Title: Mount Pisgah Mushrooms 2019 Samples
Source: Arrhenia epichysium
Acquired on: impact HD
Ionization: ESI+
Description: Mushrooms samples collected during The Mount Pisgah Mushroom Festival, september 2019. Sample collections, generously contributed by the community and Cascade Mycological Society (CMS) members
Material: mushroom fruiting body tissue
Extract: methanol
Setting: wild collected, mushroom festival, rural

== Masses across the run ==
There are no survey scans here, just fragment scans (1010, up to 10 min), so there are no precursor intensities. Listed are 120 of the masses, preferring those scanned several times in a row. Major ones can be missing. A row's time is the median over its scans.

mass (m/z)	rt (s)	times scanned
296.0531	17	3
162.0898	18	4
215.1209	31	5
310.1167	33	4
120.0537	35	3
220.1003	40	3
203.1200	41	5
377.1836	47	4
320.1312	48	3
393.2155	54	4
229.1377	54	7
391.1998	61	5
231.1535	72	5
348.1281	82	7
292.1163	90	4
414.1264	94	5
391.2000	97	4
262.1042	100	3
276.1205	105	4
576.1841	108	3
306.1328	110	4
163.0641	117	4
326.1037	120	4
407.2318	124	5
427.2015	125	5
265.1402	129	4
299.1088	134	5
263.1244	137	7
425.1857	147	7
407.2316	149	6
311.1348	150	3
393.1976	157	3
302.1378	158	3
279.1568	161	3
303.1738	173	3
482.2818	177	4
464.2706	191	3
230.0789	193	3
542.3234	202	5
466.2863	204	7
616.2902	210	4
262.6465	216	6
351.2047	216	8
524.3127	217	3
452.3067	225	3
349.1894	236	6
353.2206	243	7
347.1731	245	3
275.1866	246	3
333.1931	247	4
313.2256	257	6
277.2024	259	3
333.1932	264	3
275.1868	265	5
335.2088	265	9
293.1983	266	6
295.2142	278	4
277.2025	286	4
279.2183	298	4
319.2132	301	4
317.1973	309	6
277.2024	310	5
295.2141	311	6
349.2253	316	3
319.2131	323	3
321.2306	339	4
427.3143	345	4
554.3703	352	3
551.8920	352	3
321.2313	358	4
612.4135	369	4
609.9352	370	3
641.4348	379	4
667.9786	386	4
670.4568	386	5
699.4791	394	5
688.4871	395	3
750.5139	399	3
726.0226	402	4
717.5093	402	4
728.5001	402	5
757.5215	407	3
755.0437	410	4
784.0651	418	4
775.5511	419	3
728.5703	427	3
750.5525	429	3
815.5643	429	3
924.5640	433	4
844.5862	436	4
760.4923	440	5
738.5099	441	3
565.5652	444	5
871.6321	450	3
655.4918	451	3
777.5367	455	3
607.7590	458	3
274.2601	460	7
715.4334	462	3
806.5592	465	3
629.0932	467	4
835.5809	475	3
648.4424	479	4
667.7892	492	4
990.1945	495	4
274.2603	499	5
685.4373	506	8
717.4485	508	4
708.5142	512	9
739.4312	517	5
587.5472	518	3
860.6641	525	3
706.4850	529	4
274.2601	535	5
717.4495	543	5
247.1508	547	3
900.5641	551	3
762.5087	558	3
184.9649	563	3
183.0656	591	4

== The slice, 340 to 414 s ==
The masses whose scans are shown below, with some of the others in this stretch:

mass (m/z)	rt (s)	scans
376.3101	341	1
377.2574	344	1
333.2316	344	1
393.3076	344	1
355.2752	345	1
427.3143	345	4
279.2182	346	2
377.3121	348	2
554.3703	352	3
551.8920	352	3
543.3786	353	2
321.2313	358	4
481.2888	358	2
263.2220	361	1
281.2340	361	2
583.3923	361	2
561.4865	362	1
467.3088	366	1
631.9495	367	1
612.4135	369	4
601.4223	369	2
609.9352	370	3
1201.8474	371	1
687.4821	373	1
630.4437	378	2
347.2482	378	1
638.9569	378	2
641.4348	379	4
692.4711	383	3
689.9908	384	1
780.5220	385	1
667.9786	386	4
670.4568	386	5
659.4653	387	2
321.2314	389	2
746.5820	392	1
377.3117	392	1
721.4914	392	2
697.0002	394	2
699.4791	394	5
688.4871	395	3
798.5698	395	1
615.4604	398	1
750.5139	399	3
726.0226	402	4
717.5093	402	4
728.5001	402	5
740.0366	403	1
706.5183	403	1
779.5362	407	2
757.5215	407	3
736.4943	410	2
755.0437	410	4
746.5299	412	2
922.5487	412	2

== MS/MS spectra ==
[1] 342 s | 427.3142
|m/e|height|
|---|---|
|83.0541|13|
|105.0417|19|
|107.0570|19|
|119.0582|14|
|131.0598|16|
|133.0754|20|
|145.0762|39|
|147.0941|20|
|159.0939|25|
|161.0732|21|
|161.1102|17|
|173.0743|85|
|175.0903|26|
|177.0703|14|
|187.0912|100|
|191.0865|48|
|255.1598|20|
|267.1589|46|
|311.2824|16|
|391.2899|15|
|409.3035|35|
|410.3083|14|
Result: Precursor loses H2O to 409.3035. Low-mass fragments fit 145.0762 C9H9N2+, 133.0754 C8H9N2+, 131.0598 C8H7N2+.

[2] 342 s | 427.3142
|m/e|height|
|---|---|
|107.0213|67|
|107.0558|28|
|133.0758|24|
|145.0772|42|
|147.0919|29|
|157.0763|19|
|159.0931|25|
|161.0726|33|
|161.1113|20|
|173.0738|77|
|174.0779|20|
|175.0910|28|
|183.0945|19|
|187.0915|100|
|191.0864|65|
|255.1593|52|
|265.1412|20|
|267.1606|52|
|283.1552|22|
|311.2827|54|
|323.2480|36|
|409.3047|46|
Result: Low-mass fragments fit 157.0763 C10H9N2+, 147.0919 C9H11N2+, 133.0758 C8H9N2+.

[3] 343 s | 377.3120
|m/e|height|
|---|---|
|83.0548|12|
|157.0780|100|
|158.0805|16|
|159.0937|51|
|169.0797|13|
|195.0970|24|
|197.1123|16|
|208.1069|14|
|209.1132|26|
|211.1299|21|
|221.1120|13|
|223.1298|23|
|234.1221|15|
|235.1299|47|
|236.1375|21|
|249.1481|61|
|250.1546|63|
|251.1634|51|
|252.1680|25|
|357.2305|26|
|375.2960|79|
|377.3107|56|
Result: Unassigned.

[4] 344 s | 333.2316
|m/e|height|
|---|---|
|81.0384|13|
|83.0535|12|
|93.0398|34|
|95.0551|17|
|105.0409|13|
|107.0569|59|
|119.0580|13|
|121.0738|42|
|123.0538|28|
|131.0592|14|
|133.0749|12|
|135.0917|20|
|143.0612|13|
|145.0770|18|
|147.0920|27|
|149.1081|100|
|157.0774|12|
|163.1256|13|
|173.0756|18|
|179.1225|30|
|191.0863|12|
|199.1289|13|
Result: Low-mass fragments fit 147.0920 C9H11N2+, 135.0917 C8H11N2+.

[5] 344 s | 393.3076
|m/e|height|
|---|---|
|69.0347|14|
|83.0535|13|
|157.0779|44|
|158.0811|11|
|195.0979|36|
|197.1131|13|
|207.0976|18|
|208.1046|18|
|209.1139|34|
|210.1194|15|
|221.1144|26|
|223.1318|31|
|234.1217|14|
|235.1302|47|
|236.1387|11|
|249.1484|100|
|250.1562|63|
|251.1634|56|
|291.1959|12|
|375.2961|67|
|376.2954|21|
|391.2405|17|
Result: Precursor loses H2O to 375.2961.

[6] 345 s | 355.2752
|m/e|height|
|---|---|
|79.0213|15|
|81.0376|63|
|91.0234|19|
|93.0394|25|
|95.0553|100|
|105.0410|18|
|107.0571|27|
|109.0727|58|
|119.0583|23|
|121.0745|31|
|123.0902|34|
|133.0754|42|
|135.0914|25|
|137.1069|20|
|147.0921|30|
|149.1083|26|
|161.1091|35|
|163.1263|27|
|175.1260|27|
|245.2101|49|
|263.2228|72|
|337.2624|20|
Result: Low-mass fragments fit 147.0921 C9H11N2+, 137.1069 C8H13N2+, 135.0914 C8H11N2+, 133.0754 C8H9N2+.

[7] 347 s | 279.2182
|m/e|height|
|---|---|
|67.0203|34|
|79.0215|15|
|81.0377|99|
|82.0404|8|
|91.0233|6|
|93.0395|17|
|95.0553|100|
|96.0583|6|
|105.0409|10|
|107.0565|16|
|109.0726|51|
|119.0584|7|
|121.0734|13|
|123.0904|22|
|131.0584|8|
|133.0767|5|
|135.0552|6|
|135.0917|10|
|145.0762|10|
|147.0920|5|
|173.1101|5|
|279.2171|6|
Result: Low-mass fragments fit 135.0917 C8H11N2+.

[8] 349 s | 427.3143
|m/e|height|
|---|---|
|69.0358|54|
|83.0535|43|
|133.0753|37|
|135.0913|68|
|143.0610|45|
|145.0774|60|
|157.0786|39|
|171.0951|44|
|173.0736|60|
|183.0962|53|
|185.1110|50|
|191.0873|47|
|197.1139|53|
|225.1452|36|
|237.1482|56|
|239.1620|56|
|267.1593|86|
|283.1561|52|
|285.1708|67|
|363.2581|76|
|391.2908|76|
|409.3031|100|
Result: Precursor loses H2O to 409.3031, 2 H2O to 391.2908. Low-mass fragments fit 135.0913 C8H11N2+, 133.0753 C8H9N2+.

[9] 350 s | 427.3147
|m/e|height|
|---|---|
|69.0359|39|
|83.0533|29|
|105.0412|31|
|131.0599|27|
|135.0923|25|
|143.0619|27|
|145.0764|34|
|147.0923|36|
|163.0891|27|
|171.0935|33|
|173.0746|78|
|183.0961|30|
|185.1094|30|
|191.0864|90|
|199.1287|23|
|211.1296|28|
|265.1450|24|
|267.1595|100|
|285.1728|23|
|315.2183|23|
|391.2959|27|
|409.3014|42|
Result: Low-mass fragments fit 145.0764 C9H9N2+, 131.0599 C8H7N2+.

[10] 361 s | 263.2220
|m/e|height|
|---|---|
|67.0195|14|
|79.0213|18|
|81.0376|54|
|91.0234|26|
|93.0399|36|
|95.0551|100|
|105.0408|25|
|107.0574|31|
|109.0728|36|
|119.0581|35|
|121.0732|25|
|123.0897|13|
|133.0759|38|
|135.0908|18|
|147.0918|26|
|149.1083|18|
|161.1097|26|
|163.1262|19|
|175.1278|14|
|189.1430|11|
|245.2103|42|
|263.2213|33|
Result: Best ion formula, uncertain: C14H31O4+. May be an in-source fragment. Some main peaks are unassigned, so the spectrum may be mixed.

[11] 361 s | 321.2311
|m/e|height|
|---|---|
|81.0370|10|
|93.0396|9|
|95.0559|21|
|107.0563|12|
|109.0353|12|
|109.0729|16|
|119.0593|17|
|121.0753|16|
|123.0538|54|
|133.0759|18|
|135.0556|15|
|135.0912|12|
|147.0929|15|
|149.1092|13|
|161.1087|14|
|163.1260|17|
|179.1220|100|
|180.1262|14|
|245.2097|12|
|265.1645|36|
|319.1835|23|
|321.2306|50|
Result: Low-mass fragments fit 135.0912 C8H11N2+, 133.0759 C8H9N2+, 121.0753 C7H9N2+.

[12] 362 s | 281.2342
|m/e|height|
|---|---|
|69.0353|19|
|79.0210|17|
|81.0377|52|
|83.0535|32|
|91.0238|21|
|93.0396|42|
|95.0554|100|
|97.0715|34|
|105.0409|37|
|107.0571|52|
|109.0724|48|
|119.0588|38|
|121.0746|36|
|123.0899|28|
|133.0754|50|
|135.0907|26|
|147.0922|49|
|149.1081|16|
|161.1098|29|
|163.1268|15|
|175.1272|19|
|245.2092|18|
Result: Unassigned.

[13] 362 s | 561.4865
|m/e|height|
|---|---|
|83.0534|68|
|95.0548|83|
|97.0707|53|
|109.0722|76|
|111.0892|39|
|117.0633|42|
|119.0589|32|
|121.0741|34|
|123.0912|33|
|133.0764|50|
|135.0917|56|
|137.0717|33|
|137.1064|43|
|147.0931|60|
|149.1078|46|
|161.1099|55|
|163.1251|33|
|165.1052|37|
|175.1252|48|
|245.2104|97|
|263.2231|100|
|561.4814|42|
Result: Low-mass fragments fit 149.1078 C9H13N2+, 135.0917 C8H11N2+, 133.0764 C8H9N2+, 123.0912 C7H11N2+.

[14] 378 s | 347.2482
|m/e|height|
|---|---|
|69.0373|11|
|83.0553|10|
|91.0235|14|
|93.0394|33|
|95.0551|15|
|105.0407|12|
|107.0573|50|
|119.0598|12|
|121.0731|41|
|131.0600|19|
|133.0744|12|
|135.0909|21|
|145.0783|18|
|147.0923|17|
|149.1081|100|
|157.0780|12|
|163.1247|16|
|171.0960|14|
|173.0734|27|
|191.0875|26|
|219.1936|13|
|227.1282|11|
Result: Low-mass fragments fit 135.0909 C8H11N2+, 131.0600 C8H7N2+, 119.0598 C7H7N2+.

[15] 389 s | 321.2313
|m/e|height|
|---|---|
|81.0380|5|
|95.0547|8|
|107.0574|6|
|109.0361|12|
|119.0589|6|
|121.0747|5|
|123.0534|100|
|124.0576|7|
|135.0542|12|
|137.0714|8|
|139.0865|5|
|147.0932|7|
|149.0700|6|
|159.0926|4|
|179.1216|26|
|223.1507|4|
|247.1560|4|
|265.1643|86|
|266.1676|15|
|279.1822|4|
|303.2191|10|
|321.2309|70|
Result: Precursor loses H2O to 303.2191.

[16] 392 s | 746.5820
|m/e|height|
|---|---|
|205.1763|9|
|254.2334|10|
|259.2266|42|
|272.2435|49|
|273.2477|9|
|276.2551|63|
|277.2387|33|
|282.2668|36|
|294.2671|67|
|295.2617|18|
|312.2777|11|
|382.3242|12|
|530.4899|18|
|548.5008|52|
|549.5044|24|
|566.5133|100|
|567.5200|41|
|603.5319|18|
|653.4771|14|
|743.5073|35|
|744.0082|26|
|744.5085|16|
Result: Tentatively the lipid HexCer 35:1;O4 (C41H79NO10, [M+H]+).
Fragment ions: 603.5319: C39H71O4+ | 566.5133: C35H68NO4+ | 548.5008: C35H66NO3+ | 382.3242: C27H42O+• | 295.2617: C19H35O2+ | 277.2387: C15H33O4+ | 259.2266: C15H31O3+

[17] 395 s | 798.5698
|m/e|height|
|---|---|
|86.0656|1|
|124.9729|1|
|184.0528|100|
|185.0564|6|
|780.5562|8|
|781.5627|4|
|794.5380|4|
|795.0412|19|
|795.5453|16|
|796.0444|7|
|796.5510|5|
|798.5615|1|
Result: Tentatively the lipid PC 36:4;O (C44H80NO9P, [M+H]+). This ion alone may not settle the call.
Fragment ions: 798.5615: C44H81NO9P+ (precursor) | 780.5562: C44H79NO8P+

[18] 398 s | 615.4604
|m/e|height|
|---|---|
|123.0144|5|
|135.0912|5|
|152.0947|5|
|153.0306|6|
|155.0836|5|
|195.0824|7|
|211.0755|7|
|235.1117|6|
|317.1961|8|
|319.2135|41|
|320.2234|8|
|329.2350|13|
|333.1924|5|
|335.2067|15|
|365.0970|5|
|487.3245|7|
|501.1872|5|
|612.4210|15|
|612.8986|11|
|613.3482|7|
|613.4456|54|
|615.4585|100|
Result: Low-mass fragments fit 135.0912 C8H11N2+. Formula candidates: C33H63N2O8+ 0.08.

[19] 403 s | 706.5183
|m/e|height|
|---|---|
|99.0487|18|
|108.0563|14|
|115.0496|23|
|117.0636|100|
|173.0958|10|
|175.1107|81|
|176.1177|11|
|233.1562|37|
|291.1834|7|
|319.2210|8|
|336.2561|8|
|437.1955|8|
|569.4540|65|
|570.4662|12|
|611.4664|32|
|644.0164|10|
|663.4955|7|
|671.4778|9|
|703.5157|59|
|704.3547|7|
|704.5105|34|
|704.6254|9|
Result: Best ion formula, uncertain: C41H73NO6P+. This ion alone may not settle the call.

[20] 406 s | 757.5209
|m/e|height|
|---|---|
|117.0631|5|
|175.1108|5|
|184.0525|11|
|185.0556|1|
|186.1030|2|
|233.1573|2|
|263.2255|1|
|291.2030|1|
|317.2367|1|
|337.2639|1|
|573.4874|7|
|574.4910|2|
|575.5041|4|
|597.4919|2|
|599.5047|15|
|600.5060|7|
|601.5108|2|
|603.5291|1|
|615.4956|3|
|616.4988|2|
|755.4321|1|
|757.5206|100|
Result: Tentatively the lipid PE 36:4;O (C41H74NO9P, [M+H]+). The selected precursor is its M+1 isotope peak.

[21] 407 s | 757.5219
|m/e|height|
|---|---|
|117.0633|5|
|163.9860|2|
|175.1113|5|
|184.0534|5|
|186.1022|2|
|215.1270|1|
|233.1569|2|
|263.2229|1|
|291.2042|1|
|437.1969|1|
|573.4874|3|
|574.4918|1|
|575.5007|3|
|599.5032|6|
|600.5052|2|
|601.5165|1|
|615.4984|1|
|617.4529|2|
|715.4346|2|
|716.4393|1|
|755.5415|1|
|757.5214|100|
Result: Best ion formula, uncertain: C41H75NO9P+. The selected precursor is its M+1 isotope peak.

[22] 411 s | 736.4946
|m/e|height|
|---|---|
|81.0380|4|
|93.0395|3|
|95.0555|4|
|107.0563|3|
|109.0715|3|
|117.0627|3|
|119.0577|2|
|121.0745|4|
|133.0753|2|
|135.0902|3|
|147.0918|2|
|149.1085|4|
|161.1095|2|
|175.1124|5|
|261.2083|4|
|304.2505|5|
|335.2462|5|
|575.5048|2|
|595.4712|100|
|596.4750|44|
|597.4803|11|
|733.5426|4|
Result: Fragments are those of a phosphatidylethanolamine. Mass fits PE 36:6, C41H70NO8P, as [M+H]+.
Fragment ions: 595.4712: C39H63O4+ | 175.1124: C12H15O+

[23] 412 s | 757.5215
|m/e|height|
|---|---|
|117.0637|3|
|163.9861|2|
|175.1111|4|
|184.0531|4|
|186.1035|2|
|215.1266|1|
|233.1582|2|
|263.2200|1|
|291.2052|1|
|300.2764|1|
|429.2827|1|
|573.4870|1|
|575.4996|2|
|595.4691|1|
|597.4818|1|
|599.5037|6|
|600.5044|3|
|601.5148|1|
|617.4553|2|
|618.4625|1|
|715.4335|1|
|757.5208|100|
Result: Best ion formula, uncertain: C41H75NO9P+. The selected precursor is its M+1 isotope peak.

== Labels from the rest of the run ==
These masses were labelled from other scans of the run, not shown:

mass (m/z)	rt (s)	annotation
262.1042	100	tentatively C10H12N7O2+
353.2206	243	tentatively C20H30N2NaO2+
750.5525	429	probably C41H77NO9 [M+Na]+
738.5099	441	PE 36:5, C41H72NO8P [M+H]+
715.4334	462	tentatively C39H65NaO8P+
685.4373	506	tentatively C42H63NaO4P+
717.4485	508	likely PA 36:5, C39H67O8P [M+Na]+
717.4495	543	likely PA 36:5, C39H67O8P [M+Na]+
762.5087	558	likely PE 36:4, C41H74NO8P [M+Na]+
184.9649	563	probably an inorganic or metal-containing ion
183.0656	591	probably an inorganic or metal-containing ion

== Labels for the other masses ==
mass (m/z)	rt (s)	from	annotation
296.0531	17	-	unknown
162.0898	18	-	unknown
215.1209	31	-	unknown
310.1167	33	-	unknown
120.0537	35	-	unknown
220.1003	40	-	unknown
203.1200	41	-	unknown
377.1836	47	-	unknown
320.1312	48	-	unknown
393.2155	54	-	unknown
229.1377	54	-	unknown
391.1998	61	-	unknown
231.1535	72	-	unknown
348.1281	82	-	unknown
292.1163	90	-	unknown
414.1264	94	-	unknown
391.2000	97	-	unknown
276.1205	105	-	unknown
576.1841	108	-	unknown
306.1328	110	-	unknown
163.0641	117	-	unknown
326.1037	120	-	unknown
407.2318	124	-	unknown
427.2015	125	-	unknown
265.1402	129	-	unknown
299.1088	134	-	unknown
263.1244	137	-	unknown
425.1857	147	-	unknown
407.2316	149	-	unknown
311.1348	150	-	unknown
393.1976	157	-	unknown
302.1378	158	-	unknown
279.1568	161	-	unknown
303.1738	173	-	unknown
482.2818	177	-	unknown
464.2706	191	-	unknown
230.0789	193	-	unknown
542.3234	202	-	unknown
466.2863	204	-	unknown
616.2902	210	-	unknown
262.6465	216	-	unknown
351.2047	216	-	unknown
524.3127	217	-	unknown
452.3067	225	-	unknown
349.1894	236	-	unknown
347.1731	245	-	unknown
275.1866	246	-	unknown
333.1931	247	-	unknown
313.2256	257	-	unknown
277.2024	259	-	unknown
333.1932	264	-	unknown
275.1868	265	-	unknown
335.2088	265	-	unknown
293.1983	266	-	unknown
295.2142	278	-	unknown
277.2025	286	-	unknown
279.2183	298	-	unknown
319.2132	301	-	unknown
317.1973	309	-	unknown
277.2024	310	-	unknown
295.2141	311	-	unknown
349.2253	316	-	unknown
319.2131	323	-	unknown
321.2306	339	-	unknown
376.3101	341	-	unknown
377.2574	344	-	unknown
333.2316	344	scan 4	unknown
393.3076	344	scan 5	unknown
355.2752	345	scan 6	unknown
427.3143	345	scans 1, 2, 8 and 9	unknown
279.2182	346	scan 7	unknown
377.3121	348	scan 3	unknown
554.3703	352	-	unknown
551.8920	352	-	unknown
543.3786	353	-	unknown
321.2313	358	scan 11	unknown
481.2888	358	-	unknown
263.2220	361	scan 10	tentatively C14H31O4+ (the spectrum may be mixed)
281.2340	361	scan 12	unknown
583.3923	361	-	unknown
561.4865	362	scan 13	unknown
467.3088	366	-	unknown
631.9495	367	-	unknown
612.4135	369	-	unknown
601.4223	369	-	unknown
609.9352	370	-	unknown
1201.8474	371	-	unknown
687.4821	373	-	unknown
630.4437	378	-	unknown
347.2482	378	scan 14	unknown
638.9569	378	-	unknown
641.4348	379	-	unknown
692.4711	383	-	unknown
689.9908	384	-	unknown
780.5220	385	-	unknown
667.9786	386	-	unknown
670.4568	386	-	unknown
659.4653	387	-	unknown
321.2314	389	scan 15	unknown
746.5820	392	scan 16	tentatively HexCer 35:1;O4, C41H79NO10 [M+H]+
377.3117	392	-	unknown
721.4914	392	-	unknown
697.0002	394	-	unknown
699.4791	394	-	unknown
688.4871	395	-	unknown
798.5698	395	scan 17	tentatively PC 36:4;O, C44H80NO9P [M+H]+
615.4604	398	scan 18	unknown
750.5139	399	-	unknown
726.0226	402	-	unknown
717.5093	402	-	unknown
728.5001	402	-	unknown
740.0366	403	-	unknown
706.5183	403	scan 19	tentatively C41H73NO6P+
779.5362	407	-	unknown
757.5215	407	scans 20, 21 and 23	perhaps an isotope peak of C41H75NO9P+
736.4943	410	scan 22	PE 36:6, C41H70NO8P [M+H]+
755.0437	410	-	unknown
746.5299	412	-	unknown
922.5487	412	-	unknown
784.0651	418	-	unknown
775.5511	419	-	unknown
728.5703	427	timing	probably [M+H]+ of the molecule that gives 750.5525 (C41H77NO9)
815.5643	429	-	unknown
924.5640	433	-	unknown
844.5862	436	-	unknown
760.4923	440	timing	probably [M+Na]+ of the molecule that gives 738.5099 (PE 36:5)
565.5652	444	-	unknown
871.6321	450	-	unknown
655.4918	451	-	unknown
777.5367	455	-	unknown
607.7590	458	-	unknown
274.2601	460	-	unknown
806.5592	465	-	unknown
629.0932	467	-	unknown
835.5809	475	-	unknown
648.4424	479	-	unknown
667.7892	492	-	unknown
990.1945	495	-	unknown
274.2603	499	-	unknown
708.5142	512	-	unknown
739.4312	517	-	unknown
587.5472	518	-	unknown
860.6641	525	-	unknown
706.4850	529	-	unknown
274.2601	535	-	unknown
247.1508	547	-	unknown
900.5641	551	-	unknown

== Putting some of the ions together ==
- At 429 s, 2 masses probably come from one molecule, C41H77NO9: 750.5525 [M+Na]+ and 728.5703 [M+H]+.
- At 441 s, 2 masses probably come from one molecule, PE 36:5 (C41H72NO8P): 738.5099 [M+H]+ and 760.4923 [M+Na]+.